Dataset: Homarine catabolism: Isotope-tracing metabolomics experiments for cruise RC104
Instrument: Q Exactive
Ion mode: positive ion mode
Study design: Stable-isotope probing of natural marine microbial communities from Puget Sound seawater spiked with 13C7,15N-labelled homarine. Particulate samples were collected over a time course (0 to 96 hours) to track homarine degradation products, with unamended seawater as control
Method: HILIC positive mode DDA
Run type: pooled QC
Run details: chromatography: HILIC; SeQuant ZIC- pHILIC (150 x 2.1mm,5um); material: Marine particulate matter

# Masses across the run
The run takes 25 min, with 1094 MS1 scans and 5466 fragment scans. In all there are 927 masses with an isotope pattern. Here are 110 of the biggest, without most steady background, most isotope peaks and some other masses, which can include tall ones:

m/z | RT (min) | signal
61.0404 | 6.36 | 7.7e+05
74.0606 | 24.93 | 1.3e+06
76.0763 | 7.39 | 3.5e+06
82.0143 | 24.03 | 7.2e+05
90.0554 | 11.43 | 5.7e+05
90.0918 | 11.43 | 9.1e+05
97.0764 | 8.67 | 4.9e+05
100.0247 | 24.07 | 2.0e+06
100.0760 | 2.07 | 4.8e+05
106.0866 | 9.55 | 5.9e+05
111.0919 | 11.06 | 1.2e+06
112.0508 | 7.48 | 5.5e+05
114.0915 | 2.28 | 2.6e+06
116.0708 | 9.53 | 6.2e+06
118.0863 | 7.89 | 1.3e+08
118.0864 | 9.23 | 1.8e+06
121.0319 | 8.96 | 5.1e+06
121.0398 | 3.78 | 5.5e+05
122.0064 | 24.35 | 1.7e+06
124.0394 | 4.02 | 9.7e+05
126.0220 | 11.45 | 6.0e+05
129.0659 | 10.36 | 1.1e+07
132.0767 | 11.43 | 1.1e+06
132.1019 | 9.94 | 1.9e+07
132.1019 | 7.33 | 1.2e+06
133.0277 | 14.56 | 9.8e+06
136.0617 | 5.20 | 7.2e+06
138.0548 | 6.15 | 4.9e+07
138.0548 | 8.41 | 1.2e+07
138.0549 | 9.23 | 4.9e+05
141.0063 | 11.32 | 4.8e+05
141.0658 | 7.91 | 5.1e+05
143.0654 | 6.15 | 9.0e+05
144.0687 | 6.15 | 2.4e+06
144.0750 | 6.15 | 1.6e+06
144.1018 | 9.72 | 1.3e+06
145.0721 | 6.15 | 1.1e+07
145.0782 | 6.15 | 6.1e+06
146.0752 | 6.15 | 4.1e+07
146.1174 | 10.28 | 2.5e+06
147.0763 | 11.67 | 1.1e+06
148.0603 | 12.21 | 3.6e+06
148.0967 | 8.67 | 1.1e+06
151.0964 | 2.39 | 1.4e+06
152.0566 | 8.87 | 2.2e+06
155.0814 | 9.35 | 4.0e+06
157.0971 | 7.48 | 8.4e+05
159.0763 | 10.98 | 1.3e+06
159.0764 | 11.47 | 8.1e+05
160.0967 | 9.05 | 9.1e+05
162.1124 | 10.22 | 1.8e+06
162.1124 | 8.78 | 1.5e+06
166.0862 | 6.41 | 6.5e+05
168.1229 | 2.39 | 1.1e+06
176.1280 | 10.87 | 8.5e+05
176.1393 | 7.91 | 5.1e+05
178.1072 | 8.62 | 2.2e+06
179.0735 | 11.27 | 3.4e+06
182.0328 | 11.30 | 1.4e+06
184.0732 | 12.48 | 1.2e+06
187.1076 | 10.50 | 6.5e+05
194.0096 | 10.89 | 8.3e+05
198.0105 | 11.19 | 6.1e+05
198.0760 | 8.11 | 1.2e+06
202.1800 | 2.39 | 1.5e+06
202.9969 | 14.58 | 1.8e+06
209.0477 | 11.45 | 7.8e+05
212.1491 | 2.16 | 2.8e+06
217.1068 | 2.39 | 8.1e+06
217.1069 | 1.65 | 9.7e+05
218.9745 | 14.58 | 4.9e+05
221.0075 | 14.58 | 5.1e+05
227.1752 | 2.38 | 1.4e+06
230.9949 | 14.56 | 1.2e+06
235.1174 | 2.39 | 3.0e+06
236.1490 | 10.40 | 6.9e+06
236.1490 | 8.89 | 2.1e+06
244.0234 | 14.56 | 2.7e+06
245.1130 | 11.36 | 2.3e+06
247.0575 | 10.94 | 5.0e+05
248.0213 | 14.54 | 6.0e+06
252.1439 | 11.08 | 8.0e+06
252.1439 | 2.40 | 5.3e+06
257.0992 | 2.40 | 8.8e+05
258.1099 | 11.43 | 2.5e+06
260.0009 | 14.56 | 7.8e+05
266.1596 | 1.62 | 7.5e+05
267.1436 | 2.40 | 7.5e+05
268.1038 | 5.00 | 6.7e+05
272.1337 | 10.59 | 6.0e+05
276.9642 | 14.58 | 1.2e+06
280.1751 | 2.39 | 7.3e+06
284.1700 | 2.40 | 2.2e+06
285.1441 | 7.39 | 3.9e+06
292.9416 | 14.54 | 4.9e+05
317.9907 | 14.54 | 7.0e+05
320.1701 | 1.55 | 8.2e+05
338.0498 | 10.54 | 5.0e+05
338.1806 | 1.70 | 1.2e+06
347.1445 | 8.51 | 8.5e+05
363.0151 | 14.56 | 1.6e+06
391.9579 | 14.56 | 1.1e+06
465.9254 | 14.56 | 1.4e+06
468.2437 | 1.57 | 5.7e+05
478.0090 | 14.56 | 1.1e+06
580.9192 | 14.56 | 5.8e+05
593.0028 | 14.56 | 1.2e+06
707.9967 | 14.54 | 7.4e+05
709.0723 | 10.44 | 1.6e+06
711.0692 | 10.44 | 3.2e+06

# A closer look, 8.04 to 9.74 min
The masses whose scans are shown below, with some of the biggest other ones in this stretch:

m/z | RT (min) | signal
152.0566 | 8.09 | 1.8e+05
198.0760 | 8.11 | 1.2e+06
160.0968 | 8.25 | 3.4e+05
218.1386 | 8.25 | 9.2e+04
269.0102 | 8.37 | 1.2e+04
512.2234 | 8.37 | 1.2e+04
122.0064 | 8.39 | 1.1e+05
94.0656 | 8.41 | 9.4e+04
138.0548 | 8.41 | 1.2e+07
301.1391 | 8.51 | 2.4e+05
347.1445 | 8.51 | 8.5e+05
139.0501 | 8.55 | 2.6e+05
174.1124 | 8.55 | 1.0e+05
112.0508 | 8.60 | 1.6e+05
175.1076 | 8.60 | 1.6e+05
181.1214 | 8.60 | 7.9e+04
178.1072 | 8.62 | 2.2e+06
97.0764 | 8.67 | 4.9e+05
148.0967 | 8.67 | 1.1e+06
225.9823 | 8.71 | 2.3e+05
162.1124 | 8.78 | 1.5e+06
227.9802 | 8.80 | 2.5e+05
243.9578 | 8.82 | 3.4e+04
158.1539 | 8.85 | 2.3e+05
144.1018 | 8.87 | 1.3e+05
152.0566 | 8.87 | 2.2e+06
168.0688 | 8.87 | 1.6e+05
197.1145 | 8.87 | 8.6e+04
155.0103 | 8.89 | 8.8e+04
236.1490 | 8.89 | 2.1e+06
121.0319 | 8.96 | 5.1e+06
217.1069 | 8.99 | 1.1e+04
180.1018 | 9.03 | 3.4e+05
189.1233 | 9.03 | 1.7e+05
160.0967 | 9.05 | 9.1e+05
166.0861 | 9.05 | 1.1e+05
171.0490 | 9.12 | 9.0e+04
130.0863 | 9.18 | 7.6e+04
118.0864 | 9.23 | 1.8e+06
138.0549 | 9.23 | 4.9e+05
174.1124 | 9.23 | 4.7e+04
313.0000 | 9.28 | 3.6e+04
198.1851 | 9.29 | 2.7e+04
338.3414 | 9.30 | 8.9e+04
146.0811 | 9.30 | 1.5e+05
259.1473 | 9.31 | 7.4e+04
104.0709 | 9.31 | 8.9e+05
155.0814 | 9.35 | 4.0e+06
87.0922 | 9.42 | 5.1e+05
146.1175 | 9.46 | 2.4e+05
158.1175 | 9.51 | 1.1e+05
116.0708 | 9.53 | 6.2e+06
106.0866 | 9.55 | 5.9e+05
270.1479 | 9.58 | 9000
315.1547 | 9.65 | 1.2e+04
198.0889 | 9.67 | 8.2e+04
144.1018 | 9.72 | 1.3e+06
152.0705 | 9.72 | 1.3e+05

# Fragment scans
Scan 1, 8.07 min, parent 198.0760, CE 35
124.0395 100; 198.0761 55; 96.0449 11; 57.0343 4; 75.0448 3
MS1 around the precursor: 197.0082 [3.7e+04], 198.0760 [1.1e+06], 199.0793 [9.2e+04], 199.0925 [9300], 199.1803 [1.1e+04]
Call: Composition C9H12NO4+; not identified further. May be an in-source fragment.
Peak formulas, by exact mass:
- 96.0449: C5H6NO+ loss of C4H6O3
- 124.0395: C6H6NO2+ loss of C3H6O2
- 198.0761: C9H12NO4+ precursor

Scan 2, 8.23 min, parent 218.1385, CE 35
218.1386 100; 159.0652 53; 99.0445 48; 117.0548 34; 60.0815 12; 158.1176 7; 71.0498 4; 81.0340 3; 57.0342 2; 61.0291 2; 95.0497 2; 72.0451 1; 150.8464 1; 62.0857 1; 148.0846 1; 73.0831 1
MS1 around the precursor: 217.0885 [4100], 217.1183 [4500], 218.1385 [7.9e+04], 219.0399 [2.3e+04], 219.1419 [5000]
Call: C10H20NO4+; most likely C10H20NO4 as [M]+. No structure assigned.
Peak formulas, by exact mass:
- 57.0342: C3H5O+ loss of C7H15NO3
- 60.0815: C3H10N+ loss of C7H10O4
- 71.0498: C4H7O+ loss of C6H13NO3
- 81.0340: C5H5O+
- 99.0445: C5H7O2+ loss of C5H13NO2
- 117.0548: C5H9O3+ loss of C5H11NO
- 158.1176: C8H16NO2+ loss of C2H4O2
- 159.0652: C7H11O4+ loss of C3H9N
- 218.1386: C10H20NO4+ precursor

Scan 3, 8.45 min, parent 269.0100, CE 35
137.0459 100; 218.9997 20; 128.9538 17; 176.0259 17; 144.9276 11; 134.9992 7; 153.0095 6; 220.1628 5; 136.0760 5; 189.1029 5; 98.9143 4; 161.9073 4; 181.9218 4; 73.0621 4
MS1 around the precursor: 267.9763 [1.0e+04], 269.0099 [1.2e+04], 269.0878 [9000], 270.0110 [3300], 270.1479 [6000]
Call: By mass alone: 137.0459 C5H5N4O+.

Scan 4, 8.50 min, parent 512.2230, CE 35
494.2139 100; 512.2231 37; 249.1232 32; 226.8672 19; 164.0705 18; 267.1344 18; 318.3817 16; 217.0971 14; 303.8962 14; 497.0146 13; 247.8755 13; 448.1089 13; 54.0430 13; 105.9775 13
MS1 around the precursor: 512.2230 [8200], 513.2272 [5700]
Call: Losses from the precursor: H2O to 494.2139.

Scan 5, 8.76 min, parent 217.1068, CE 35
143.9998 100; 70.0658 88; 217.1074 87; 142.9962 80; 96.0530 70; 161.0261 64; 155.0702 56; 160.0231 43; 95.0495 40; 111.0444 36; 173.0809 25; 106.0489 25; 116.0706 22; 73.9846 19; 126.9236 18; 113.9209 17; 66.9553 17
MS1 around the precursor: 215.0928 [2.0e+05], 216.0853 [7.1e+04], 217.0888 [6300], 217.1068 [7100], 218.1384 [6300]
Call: By mass alone: 111.0444 C6H7O2+, 95.0495 C6H7O+, 70.0658 C4H8N+. Commonly read as 70.0658 (proline immonium), though other structures fit. The spectrum may be mixed.

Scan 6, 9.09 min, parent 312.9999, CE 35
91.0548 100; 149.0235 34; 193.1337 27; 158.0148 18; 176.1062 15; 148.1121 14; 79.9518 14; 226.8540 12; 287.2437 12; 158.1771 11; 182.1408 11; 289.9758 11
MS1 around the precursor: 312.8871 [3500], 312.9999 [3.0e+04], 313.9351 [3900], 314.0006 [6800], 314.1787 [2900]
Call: By mass alone: 91.0548 C7H7+. Commonly read as 91.0548 (benzyl or tropylium), though other structures fit.

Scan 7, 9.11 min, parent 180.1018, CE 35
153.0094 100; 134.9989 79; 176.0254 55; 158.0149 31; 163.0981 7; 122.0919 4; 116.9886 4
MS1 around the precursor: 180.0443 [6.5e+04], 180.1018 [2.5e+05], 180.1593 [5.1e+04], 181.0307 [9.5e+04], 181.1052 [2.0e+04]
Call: Composition C10H14NO2+; not identified further. A better scan would help confirm this. Much of the strong signal is not assigned to this ion.

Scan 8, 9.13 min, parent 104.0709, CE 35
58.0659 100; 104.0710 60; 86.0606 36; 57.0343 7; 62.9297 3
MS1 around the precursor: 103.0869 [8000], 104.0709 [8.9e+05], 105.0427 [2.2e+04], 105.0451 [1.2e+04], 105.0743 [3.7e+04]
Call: Tentatively 3-aminoisobutanoic acid, CC(CN)C(=O)O or a related isomer (C4H9NO2, [M+H]+).
Peak formulas, by exact mass:
- 57.0343: C3H5O+ loss of CH5NO
- 58.0659: C3H8N+ loss of CH2O2
- 86.0606: C4H8NO+ loss of H2O
- 104.0710: C4H10NO2+ precursor
Candidates for C4H9NO2 [M+H]+, with the chance of each:
- 0.18 3-aminoisobutanoic acid, CC(CN)C(=O)O
- 0.82 none of these

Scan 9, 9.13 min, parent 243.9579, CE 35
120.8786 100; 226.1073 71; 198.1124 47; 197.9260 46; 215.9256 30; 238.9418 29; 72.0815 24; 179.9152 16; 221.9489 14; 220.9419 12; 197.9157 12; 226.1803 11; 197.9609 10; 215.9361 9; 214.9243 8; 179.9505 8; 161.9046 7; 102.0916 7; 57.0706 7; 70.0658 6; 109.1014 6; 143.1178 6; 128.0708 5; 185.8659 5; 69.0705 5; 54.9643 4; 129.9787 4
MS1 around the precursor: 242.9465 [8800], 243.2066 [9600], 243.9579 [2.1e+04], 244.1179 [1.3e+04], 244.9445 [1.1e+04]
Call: Likely inorganic or metal-containing ion.

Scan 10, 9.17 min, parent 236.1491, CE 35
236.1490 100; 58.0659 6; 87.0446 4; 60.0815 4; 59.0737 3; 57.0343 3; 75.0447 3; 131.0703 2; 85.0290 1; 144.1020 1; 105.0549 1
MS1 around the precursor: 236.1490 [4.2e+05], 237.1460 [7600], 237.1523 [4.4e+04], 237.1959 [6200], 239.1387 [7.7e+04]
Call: Likely C[N+](C)(C)C(CCOCC(O)CO)C(=O)[O-] (C10H21NO5, [M+H]+). Likely class: Carboxylic acids and derivatives.
Peak formulas, by exact mass:
- 57.0343: C3H5O+ loss of C7H17NO4
- 58.0659: C3H8N+ loss of C7H14O5
- 60.0815: C3H10N+ protonated trimethylamine
- 75.0447: C3H7O2+ loss of C7H15NO3
- 85.0290: C4H5O2+
- 87.0446: C4H7O2+ loss of C6H15NO3
- 105.0549: C4H9O3+ from *COCC(O)CO
- 131.0703: C6H11O3+ loss of C4H11NO2
- 144.1020: C7H14NO2+ from *CCC(C(=O)[O-])[N+](C)(C)C
- 236.1490: C10H22NO5+ precursor
Candidates for C10H21NO5 [M+H]+, with the chance of each:
- 0.76 C[N+](C)(C)C(CCOCC(O)CO)C(=O)[O-]
- 0.24 none of these

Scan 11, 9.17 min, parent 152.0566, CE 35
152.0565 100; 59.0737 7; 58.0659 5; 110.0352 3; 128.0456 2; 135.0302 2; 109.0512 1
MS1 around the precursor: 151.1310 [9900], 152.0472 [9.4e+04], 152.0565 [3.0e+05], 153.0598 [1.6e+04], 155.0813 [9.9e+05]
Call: Losses from the precursor: NH3 to 135.0302, HNCO to 109.0512. By mass alone: 135.0302 C5H3N4O+, 110.0352 C4H4N3O+, 109.0512 C4H5N4+.

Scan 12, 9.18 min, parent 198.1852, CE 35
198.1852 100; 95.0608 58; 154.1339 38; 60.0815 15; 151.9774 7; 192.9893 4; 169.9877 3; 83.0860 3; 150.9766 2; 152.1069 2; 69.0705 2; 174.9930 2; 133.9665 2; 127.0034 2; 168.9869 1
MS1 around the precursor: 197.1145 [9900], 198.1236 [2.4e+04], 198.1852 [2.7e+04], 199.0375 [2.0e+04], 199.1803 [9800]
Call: Ion formula probably C12H24NO+. The spectrum may be mixed.

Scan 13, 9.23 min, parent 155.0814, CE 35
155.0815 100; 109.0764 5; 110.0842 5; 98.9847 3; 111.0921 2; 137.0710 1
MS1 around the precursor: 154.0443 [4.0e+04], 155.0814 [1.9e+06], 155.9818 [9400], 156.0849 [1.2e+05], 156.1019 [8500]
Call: C7H11N2O2+; most likely C7H10N2O2 as [M+H]+. No structure assigned.
Peak formulas, by exact mass:
- 109.0764: C6H9N2+ loss of CH2O2
- 111.0921: C6H11N2+ loss of CO2
- 137.0710: C7H9N2O+ loss of H2O
- 155.0815: C7H11N2O2+ precursor
Candidates for C7H10N2O2 [M+H]+, with the chance of each:
- 0.10 2-(3,5-dimethylimidazol-4-yl)acetic acid, Cc1ncn(C)c1CC(=O)O
- 0.90 none of these

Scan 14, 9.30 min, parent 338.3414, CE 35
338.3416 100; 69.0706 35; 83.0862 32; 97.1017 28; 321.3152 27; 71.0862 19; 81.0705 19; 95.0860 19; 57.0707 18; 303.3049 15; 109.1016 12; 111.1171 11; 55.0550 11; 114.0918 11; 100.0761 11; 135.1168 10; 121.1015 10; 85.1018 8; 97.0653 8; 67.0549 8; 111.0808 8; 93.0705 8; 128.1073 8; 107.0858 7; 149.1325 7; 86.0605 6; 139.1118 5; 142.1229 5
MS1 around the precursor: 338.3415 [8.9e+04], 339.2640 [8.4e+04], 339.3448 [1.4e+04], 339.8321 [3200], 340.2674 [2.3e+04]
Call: C22H44NO+; most likely C22H43NO as [M+H]+. No structure assigned. Likely class: Fatty Acyls.
Peak formulas, by exact mass:
- 55.0550: C4H7+
- 57.0707: C4H9+
- 67.0549: C5H7+
- 69.0706: C5H9+
- 71.0862: C5H11+
- 81.0705: C6H9+
- 83.0862: C6H11+
- 85.1018: C6H13+
- 86.0605: C4H8NO+
- 93.0705: C7H9+
- 95.0860: C7H11+
- 97.0653: C6H9O+
- 97.1017: C7H13+
- 100.0761: C5H10NO+
- 107.0858: C8H11+
- 109.1016: C8H13+
- 111.0808: C7H11O+
- 111.1171: C8H15+
- 114.0918: C6H12NO+
- 121.1015: C9H13+
- 128.1073: C7H14NO+
- 135.1168: C10H15+
- 139.1118: C9H15O+ loss of C13H29N
- 142.1229: C8H16NO+ loss of C14H28
- 149.1325: C11H17+
- 303.3049: C22H39+ loss of H2O + NH3
- 321.3152: C22H41O+ loss of NH3
- 338.3416: C22H44NO+ precursor

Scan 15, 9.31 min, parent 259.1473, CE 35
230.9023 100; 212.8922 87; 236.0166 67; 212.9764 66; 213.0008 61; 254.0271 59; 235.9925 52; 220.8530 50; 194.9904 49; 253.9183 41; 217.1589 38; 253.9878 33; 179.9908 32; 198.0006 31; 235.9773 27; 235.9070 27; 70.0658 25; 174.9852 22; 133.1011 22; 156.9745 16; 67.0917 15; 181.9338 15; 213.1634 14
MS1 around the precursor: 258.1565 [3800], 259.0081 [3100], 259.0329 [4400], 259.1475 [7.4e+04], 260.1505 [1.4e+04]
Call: By mass alone: 133.1011 C10H13+, 70.0658 C4H8N+. Commonly read as 70.0658 (proline immonium), though other structures fit.

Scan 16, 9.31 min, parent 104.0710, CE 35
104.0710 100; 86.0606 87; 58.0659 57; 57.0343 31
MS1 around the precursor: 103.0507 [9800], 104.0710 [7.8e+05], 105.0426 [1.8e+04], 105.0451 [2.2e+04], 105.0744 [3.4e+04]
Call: Tentatively 3-aminoisobutanoic acid, CC(CN)C(=O)O or a related isomer (C4H9NO2, [M+H]+).
Peak formulas, by exact mass:
- 57.0343: C3H5O+ loss of CH5NO
- 58.0659: C3H8N+ loss of CH2O2
- 86.0606: C4H8NO+ loss of H2O
- 104.0710: C4H10NO2+ precursor
Candidates for C4H9NO2 [M+H]+, with the chance of each:
- 0.34 3-aminoisobutanoic acid, CC(CN)C(=O)O
- 0.66 none of these

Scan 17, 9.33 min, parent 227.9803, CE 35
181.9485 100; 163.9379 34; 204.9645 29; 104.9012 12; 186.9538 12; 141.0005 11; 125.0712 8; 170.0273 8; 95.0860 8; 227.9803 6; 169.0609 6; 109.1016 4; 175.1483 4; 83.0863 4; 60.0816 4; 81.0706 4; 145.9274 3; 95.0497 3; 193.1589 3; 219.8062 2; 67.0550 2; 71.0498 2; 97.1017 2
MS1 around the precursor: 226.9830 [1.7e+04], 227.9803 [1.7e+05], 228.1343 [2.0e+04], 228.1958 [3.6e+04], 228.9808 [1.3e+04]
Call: No confident match or formula.

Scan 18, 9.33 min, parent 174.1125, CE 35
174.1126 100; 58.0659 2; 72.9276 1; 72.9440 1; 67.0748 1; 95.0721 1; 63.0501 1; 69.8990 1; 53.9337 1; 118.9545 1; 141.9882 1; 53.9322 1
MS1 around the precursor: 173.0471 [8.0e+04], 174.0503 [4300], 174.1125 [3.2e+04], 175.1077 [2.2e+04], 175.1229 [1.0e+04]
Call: Ion formula probably C8H16NO3+.

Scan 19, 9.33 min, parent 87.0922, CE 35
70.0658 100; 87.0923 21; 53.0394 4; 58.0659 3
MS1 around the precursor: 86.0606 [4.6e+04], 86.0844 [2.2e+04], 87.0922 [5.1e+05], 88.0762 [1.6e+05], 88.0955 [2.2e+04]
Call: C4H11N2+; most likely C4H10N2 as [M+H]+. No structure assigned.
Peak formulas, by exact mass:
- 70.0658: C4H8N+ loss of NH3
- 87.0923: C4H11N2+ precursor

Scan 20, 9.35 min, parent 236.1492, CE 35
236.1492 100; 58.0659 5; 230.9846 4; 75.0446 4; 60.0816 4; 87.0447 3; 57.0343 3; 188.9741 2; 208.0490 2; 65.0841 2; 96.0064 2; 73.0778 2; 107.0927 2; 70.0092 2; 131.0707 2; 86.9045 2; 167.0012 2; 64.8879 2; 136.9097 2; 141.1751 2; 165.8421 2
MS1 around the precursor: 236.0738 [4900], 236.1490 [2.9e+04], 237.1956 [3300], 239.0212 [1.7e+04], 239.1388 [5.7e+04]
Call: Composition C10H22NO5+; not identified further. A better scan would help confirm this.

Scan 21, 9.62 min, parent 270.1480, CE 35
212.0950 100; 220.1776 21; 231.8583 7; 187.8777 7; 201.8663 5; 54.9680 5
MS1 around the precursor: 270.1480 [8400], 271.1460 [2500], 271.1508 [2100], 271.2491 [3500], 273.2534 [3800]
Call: Formula candidates: C9H24N3O4S+, score 0.15.

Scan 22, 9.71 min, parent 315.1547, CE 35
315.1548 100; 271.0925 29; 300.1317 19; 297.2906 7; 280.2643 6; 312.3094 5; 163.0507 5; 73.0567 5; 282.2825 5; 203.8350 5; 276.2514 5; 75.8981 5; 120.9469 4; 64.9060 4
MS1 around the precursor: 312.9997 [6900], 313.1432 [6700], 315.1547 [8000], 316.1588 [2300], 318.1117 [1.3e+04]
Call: C14H23N2O6+; most likely C14H22N2O6 as [M+H]+. No structure assigned. A better scan would help confirm this.
Peak formulas, by exact mass:
- 163.0507: C8H7N2O2+
- 271.0925: C11H15N2O6+ loss of C3H8
- 300.1317: C13H20N2O6+•
- 315.1548: C14H23N2O6+ precursor

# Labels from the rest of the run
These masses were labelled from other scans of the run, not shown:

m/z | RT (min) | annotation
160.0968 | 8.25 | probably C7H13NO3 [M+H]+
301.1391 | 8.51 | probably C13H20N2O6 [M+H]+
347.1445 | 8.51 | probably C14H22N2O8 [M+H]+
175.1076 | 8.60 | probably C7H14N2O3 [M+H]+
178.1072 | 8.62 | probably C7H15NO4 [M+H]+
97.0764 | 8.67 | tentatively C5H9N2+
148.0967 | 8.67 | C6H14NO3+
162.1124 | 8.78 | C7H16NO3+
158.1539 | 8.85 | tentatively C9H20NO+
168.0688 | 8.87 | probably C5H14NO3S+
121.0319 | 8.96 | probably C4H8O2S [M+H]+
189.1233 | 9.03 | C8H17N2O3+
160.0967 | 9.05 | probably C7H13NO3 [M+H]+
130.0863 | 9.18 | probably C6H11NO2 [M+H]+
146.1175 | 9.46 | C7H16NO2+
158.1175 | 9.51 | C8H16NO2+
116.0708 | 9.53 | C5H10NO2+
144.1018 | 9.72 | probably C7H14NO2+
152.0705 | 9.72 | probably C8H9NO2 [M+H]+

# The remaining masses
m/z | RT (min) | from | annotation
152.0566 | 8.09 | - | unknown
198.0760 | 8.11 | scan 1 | C9H12NO4+
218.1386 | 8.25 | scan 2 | probably C10H20NO4 [M]+
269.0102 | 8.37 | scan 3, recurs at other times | unknown (perhaps background, or a peak's tail)
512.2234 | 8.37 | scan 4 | unknown
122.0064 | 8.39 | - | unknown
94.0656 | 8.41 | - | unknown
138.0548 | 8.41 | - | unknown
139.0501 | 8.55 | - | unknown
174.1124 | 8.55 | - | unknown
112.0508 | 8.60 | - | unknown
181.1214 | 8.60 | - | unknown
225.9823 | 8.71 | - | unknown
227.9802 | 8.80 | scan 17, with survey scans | probably an isotope peak of 225.9823
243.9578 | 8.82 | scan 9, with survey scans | probably an isotope peak of 241.9598
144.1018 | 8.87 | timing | probably an in-source fragment of the molecule that gives 236.1490 (likely C[N+](C)(C)C(CCOCC(O)CO)C(=O)[O-])
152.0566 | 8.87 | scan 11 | unknown
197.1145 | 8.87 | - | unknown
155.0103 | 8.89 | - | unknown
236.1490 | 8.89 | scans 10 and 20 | likely C[N+](C)(C)C(CCOCC(O)CO)C(=O)[O-], C10H21NO5 [M+H]+
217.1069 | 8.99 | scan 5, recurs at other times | unknown (perhaps background, or a peak's tail)
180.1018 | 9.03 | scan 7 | probably C10H14NO2+ (the spectrum may be mixed)
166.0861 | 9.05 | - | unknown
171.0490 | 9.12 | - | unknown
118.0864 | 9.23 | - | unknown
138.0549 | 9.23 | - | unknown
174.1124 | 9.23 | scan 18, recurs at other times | tentatively C8H16NO3+ (perhaps background, or a peak's tail)
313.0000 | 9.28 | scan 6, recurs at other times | unknown (perhaps background, or a peak's tail)
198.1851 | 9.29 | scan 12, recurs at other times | tentatively C12H24NO+ (the spectrum may be mixed) (perhaps background, or a peak's tail)
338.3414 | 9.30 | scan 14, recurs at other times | probably C22H43NO [M+H]+ (perhaps background, or a peak's tail)
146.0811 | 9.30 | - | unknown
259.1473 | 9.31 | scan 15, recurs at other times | unknown (perhaps background, or a peak's tail)
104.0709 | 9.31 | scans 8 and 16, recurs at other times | tentatively 3-aminoisobutanoic acid or an isomer, C4H9NO2 [M+H]+ (perhaps background, or a peak's tail)
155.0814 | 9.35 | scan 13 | probably C7H10N2O2 [M+H]+
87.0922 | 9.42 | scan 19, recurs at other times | probably C4H10N2 [M+H]+ (perhaps background, or a peak's tail)
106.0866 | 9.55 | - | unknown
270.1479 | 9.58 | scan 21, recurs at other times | unknown (perhaps background, or a peak's tail)
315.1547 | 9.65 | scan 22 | probably C14H22N2O6 [M+H]+
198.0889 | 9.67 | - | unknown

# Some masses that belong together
- At 8.89 min, 2 masses probably come from one molecule, likely C[N+](C)(C)C(CCOCC(O)CO)C(=O)[O-] (C10H21NO5): 236.1490 [M+H]+ and 144.1018 fragment.